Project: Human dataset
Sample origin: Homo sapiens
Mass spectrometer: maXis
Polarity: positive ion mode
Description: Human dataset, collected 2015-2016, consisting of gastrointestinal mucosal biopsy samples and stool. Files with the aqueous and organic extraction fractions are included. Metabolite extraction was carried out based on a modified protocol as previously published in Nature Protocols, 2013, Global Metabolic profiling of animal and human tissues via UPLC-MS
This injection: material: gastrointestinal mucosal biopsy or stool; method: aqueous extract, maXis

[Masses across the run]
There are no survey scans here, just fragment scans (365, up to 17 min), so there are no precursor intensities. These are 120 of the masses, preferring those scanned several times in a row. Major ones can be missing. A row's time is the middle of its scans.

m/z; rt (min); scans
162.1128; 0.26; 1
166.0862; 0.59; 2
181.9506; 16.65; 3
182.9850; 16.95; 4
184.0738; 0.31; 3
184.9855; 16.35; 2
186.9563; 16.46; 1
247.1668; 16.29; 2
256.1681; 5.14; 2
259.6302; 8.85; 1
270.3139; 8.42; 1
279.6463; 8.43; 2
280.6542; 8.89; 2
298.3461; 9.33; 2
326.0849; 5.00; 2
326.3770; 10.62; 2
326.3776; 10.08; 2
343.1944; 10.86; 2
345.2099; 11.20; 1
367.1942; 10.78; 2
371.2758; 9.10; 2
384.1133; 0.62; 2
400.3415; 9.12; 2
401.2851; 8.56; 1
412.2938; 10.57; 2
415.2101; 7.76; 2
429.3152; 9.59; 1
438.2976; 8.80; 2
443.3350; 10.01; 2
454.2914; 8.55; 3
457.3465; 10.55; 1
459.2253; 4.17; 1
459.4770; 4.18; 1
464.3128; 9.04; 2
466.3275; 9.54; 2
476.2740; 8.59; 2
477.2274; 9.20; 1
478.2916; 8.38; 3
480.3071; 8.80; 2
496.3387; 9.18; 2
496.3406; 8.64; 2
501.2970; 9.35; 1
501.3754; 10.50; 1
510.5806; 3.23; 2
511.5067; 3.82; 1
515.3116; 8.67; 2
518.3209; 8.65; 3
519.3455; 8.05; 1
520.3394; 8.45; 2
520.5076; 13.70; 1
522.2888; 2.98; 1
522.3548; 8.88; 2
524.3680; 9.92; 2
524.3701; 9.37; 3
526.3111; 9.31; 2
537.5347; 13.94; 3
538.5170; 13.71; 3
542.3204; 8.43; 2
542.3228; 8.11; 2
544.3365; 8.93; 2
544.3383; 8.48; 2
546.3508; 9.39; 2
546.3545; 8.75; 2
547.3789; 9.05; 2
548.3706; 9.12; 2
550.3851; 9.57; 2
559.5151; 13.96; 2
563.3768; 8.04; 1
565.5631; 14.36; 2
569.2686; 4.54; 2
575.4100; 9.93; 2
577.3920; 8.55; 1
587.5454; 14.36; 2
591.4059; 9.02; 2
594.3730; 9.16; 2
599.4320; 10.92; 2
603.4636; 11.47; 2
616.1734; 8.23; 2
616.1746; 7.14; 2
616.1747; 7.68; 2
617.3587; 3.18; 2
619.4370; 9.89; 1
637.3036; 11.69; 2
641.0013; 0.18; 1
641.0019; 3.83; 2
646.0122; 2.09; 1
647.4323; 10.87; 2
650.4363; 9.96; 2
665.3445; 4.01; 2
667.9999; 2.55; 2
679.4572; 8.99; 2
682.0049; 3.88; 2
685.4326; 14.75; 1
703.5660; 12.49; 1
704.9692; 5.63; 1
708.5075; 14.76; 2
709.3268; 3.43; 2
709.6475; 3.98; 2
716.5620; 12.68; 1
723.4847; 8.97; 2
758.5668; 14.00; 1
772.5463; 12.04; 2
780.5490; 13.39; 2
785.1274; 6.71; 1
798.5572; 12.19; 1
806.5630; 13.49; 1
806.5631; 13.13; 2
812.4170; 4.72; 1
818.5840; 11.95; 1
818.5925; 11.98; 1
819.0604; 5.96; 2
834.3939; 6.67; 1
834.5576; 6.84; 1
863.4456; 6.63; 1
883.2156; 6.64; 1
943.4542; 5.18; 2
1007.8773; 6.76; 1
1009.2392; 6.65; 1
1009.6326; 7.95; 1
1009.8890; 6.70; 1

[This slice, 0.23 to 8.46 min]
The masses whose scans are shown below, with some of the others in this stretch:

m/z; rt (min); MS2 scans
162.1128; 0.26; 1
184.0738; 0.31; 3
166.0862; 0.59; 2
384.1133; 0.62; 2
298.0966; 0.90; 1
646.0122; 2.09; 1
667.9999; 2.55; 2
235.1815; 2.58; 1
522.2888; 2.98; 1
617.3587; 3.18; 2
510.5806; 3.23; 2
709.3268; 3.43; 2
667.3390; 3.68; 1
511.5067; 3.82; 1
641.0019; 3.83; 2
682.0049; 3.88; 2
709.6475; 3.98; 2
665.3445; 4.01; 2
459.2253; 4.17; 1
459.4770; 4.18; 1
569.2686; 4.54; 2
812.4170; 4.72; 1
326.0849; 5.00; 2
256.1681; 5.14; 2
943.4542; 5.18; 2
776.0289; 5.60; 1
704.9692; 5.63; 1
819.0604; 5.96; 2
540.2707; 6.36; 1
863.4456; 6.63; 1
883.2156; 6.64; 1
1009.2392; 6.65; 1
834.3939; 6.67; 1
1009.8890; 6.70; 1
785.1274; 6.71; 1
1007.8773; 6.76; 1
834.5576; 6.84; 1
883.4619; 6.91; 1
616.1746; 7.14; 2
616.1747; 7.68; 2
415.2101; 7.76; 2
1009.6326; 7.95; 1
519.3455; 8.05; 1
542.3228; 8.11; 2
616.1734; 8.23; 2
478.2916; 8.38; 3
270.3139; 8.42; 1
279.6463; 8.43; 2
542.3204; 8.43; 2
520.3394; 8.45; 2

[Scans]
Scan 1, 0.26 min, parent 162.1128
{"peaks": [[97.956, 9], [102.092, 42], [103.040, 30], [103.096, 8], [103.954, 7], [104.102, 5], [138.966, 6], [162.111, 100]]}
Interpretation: C7H16NO3+; most likely C7H16NO3 as [M]+. No structure assigned. A better scan would help confirm this. Estimated probability 0.74.
Chance of each structure for C7H16NO3 [M]+:
- 0.12 CC(=O)OC(O)C[N+](C)(C)C (in silico)
- 0.10 Carnitine, C[N+](C)(C)CC(O)CC(=O)O
- 0.06 (2-hydroxy-3-methoxy-3-oxopropyl)-trimethylazanium, COC(=O)C(O)C[N+](C)(C)C
- 0.72 other
Annotated peaks:
- 102.092 C5H12NO+ loss of C2H4O2
- 103.040 C4H7O3+ loss of C3H9N
- 162.111 precursor

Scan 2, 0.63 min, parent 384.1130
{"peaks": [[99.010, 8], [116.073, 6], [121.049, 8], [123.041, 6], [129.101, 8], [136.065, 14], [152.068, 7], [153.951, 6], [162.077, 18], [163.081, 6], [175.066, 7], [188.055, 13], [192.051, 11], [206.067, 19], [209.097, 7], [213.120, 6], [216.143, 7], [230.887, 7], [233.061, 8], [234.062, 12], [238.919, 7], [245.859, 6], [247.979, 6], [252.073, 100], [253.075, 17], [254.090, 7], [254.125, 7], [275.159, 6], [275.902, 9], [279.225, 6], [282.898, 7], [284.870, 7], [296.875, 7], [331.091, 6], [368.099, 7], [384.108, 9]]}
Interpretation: [M+H]+ of C14H17N5O8; best candidate, uncertain: S-N6-succinyladenosine, O=C(O)CC(Nc1ncnc2c1ncn2C1OC(CO)C(O)C1O)C(=O)O. Estimated probability 0.67.
Chance of each structure for C14H17N5O8 [M+H]+:
- 0.67 S-N6-succinyladenosine, O=C(O)CC(Nc1ncnc2c1ncn2C1OC(CO)C(O)C1O)C(=O)O
- 0.33 other
Annotated peaks:
- 121.049 C4H9O4+
- 123.041 C2H7N2O4+
- 206.067 C8H8N5O2+
- 252.073 C9H10N5O4+
- 254.125 C10H16N5O3+

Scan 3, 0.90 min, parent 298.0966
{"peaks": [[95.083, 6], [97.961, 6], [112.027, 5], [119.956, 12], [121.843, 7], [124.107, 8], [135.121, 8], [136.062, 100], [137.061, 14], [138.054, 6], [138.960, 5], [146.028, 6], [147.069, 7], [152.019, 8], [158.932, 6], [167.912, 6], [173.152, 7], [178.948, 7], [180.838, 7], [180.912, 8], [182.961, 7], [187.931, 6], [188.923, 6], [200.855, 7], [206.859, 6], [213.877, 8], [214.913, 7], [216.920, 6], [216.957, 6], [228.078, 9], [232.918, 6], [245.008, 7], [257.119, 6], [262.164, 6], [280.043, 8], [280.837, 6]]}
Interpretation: Ion formula probably C11H16N5O3S+. Estimated probability 0.56.
Annotated peaks:
- 136.062 C5H6N5+
- 138.054 C7H8NO2+
- 146.028 C5H8NO2S+
- 147.069 C4H11N4S+
- 228.078 C9H14N3O2S+ loss of C2H2N2O

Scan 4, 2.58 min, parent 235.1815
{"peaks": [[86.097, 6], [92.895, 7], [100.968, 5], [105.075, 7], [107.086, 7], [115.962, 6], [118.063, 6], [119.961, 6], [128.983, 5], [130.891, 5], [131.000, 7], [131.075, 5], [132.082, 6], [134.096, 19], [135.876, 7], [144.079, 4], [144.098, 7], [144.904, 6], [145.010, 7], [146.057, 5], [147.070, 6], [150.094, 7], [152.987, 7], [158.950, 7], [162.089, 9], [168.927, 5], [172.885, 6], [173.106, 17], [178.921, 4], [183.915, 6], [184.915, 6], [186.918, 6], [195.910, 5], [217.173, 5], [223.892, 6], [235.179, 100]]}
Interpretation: By mass alone: 134.096 C9H12N+, 107.086 C8H11+, 86.097 C5H12N+.

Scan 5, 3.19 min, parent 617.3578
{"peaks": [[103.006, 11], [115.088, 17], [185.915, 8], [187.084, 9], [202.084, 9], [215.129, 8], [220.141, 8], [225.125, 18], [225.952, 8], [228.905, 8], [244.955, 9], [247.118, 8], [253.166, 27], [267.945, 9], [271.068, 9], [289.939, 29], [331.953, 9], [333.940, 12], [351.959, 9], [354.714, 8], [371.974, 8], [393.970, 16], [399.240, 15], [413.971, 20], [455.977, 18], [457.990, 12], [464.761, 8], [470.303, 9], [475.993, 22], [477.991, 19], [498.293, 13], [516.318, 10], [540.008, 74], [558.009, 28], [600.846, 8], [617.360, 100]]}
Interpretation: Ion formula probably C26H49N8O9+. A better scan would help confirm this. Some main peaks are unassigned, so the spectrum may be mixed.

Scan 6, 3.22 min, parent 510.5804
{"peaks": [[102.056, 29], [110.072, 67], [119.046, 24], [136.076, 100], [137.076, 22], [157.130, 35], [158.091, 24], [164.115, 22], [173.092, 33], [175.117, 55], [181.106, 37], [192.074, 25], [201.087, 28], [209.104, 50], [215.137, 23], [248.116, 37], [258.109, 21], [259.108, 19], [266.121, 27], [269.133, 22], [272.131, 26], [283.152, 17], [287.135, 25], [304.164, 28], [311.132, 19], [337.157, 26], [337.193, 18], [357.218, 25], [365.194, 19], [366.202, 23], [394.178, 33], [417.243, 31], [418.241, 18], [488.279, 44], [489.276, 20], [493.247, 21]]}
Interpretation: By mass alone: 136.076 C8H10NO+, 102.056 C4H8NO2+.

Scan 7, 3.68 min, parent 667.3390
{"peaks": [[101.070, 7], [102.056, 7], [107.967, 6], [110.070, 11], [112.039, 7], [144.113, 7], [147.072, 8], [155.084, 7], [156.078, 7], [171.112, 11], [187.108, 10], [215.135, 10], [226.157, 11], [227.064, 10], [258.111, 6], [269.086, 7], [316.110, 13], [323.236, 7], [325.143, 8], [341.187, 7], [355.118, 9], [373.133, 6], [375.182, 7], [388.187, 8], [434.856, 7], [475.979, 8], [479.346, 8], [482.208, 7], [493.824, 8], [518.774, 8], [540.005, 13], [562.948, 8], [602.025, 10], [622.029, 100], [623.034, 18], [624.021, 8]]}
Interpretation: By mass alone: 112.039 C5H6NO2+, 102.056 C4H8NO2+, 101.070 C4H9N2O+.

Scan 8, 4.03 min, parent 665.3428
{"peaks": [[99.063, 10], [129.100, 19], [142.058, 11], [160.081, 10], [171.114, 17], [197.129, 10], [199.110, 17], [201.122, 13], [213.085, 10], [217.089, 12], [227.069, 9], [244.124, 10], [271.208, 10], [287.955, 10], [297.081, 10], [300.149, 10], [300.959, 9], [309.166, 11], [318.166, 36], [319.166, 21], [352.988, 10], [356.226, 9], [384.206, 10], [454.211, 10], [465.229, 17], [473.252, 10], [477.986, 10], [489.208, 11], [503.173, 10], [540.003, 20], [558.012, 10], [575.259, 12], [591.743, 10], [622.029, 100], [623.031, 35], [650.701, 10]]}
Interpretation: C31H49N6O10+; most likely C31H48N6O10 as [M+H]+. No structure assigned. A better scan would help confirm this. Estimated probability 0.76.
Annotated peaks:
- 171.114 C8H15N2O2+
- 197.129 C10H17N2O2+
- 199.110 C14H15O+
- 201.122 C9H17N2O3+
- 227.069 C14H11O3+
- 244.124 C5H18N5O6+
- 318.166 C13H24N3O6+
- 384.206 C13H30N5O8+
- 454.211 C16H32N5O10+
- 575.259 C29H39N2O10+ loss of C2H10N4

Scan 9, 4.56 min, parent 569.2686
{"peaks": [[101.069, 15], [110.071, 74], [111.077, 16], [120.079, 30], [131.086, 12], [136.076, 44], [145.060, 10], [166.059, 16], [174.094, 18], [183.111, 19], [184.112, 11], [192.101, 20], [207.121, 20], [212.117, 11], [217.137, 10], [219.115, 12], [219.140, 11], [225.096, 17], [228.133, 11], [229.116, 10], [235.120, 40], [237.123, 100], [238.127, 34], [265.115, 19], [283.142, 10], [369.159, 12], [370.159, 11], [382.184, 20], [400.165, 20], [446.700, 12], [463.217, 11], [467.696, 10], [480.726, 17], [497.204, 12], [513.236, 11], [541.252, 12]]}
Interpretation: By mass alone: 136.076 C8H10NO+, 131.086 C10H11+.

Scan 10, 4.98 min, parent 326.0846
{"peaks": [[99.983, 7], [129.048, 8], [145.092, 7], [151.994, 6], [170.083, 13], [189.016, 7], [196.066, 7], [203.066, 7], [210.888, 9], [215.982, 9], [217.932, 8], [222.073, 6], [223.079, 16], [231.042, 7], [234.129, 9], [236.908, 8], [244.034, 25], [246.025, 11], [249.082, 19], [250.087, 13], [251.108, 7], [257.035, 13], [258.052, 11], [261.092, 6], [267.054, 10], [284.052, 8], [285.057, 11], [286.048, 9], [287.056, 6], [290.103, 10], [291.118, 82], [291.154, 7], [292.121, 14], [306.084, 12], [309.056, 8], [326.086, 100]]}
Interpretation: [M+H]+ of C18H13ClFN3; best candidate, uncertain: Midazolam, Cc1ncc2n1-c1ccc(Cl)cc1C(c1ccccc1F)=NC2.

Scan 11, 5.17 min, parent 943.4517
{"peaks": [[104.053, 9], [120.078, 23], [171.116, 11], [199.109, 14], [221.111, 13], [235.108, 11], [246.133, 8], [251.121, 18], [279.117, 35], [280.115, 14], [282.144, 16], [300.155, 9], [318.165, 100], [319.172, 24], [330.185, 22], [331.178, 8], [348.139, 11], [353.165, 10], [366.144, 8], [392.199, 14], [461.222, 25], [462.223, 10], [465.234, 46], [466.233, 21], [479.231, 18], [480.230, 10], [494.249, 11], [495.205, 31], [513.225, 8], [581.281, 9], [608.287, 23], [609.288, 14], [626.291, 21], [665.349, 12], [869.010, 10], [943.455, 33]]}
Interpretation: Ion formula probably C45H67N8O12S+. Estimated probability 0.62.
Annotated peaks:
- 104.053 C4H10NS+
- 171.116 C13H15+
- 943.455 precursor

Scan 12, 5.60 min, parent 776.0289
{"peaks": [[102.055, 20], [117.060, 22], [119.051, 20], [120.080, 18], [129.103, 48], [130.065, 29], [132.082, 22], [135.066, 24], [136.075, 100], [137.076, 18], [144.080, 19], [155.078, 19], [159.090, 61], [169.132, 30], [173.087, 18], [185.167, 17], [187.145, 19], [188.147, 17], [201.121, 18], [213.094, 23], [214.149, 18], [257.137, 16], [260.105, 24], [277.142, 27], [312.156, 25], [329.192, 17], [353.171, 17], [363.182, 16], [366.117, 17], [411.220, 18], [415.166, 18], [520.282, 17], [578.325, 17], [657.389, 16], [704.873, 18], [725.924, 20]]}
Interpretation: By mass alone: 130.065 C9H8N+, 129.103 C6H13N2O+, 102.055 C4H8NO2+.

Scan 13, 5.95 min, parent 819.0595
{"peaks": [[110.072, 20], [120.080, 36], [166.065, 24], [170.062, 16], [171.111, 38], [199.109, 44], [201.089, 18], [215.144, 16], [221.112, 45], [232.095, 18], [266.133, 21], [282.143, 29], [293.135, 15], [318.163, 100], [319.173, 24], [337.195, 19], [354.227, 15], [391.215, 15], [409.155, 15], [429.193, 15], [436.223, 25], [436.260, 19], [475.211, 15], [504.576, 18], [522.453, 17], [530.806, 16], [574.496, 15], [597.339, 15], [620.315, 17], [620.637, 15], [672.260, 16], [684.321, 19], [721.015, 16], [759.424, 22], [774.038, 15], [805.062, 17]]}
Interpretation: Losses from the precursor: CH3NO to 774.038. By mass alone: 120.080 C8H10N+.

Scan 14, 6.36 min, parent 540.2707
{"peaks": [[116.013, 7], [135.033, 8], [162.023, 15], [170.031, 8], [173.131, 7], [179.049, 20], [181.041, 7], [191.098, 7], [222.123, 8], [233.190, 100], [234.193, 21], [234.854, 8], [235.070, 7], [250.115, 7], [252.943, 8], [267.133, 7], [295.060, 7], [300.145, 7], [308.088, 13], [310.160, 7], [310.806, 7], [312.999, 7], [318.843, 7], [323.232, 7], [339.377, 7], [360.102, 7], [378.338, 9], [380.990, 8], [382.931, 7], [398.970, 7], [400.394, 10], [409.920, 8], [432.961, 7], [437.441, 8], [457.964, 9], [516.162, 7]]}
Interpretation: Ion formula probably C26H42N3O7S+. A better scan would help confirm this. Estimated probability 0.71.
Annotated peaks:
- 162.023 C5H8NO3S+
- 173.131 C13H17+
- 181.041 C8H9N2OS+
- 222.123 C11H16N3O2+
- 233.190 C16H25O+
- 235.070 C11H11N2O4+
- 267.133 C13H19N2O4+
- 310.160 C11H24N3O7+
- 323.232 C18H31N2O3+

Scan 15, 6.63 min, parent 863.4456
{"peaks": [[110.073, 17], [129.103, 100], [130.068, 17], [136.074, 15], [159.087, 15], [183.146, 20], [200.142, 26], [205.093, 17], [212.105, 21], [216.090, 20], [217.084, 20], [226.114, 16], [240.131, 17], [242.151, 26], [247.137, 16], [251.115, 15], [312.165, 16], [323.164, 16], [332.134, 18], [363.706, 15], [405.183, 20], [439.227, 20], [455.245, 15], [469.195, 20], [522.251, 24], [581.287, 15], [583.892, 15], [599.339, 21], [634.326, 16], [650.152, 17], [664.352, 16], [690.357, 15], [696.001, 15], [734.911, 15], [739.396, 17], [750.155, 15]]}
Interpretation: By mass alone: 129.103 C6H13N2O+.

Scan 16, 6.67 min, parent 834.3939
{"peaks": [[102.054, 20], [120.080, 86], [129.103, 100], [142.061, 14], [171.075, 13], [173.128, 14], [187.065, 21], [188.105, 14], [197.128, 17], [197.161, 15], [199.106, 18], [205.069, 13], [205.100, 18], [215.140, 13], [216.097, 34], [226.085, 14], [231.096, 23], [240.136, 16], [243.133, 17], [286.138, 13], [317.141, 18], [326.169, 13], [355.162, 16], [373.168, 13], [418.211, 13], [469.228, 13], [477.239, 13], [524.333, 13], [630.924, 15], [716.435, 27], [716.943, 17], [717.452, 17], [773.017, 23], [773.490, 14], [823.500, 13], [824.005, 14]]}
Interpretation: By mass alone: 120.080 C8H10N+, 102.054 C4H8NO2+.

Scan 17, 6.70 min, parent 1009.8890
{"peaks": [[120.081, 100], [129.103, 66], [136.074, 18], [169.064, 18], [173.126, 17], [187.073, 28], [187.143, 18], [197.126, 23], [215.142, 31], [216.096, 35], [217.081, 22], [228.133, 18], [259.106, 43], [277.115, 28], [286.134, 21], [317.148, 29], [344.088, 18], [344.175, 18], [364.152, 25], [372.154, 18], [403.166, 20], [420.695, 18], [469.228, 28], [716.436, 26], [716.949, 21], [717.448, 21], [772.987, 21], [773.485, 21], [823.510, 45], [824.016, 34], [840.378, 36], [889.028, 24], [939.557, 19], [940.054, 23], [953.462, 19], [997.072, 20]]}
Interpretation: By mass alone: 129.103 C6H13N2O+, 120.081 C8H10N+.

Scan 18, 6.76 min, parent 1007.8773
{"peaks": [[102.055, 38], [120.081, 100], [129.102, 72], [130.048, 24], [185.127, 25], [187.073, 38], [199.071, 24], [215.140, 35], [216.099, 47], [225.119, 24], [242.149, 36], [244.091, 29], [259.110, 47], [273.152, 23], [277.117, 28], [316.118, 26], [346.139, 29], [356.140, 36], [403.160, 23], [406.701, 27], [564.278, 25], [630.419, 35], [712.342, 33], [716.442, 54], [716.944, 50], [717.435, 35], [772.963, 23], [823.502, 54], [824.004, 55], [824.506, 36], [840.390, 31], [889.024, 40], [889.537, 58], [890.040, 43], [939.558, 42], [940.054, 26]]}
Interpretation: By mass alone: 120.081 C8H10N+, 102.055 C4H8NO2+.

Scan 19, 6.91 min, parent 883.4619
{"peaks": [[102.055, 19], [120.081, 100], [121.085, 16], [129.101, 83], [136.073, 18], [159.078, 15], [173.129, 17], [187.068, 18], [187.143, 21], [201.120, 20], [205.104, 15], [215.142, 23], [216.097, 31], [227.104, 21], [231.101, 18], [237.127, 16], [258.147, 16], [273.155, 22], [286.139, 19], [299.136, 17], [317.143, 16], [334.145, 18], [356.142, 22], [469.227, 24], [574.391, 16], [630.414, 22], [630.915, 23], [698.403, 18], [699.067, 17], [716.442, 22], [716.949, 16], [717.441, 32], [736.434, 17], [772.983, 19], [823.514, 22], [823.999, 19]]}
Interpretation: By mass alone: 120.081 C8H10N+, 102.055 C4H8NO2+.

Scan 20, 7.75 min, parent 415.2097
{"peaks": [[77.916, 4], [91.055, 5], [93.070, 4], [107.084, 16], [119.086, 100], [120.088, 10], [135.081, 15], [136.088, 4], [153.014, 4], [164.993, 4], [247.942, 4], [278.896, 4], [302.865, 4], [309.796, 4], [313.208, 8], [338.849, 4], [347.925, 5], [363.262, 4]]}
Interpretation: C24H31O6+; most likely C24H30O6 as [M+H]+. No structure assigned. Estimated probability 0.79.
Annotated peaks:
- 91.055 C7H7+
- 93.070 C7H9+
- 107.084 C8H11+
- 119.086 C9H11+
- 135.081 C9H11O+

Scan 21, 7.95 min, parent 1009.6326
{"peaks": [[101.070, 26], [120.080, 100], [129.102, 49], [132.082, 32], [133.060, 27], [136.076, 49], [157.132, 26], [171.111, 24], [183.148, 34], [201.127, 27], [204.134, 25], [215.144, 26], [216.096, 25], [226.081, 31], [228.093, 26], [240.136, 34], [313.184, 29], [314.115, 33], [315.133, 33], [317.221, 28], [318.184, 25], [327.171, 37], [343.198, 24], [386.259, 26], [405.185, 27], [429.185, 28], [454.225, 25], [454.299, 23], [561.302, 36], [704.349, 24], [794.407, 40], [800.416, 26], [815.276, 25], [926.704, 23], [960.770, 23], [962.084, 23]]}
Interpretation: By mass alone: 136.076 C8H10NO+, 101.070 C4H9N2O+.

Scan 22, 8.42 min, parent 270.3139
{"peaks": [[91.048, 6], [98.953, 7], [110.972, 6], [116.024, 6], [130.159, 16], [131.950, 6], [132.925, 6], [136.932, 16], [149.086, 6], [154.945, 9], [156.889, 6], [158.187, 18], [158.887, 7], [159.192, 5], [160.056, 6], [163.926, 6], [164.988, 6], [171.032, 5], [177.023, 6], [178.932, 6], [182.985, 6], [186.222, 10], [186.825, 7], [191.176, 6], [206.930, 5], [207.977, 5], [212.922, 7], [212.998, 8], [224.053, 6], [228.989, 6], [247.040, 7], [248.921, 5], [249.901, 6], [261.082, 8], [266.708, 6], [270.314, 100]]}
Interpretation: The ion is C18H40N+. A better scan would help confirm this.

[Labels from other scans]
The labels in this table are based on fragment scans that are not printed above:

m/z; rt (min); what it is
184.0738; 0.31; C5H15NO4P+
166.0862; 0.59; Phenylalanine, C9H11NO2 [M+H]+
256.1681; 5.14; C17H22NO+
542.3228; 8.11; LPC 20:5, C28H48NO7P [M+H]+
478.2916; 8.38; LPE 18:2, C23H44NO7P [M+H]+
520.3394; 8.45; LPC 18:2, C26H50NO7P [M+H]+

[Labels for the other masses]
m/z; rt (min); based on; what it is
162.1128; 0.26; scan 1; probably C7H16NO3 [M]+
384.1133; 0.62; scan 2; tentatively S-N6-succinyladenosine, C14H17N5O8 [M+H]+
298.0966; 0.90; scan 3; tentatively C11H16N5O3S+
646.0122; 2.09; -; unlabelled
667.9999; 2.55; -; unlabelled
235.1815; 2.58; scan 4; unlabelled
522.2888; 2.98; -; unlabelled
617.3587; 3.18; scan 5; tentatively C26H49N8O9+ (the spectrum may be mixed)
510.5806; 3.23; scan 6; unlabelled
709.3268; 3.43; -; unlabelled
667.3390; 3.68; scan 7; unlabelled
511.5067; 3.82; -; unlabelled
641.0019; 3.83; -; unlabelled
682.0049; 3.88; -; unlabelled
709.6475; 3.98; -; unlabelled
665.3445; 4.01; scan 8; probably C31H48N6O10 [M+H]+
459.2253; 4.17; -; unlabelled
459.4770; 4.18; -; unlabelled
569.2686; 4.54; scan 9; unlabelled
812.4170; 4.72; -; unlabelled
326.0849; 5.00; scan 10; tentatively Midazolam, C18H13ClFN3 [M+H]+
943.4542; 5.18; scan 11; tentatively C45H67N8O12S+
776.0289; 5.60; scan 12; unlabelled
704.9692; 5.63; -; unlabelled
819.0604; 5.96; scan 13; unlabelled
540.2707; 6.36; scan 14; tentatively C26H42N3O7S+
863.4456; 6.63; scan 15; unlabelled
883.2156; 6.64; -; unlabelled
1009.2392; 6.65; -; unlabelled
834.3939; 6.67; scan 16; unlabelled
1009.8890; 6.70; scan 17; unlabelled
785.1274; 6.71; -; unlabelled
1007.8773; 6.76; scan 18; unlabelled
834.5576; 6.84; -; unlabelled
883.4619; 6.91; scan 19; unlabelled
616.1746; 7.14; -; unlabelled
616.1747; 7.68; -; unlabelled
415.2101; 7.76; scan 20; probably C24H30O6 [M+H]+
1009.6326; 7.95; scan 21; unlabelled
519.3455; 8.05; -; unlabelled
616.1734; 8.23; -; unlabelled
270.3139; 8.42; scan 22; probably C18H40N+
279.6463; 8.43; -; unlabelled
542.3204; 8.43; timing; probably [M+Na]+ of the molecule that gives 520.3394 (LPC 18:2)

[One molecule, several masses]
- At 8.45 min, 2 masses probably come from one molecule, LPC 18:2 (C26H50NO7P): 520.3394 [M+H]+ and 542.3204 [M+Na]+.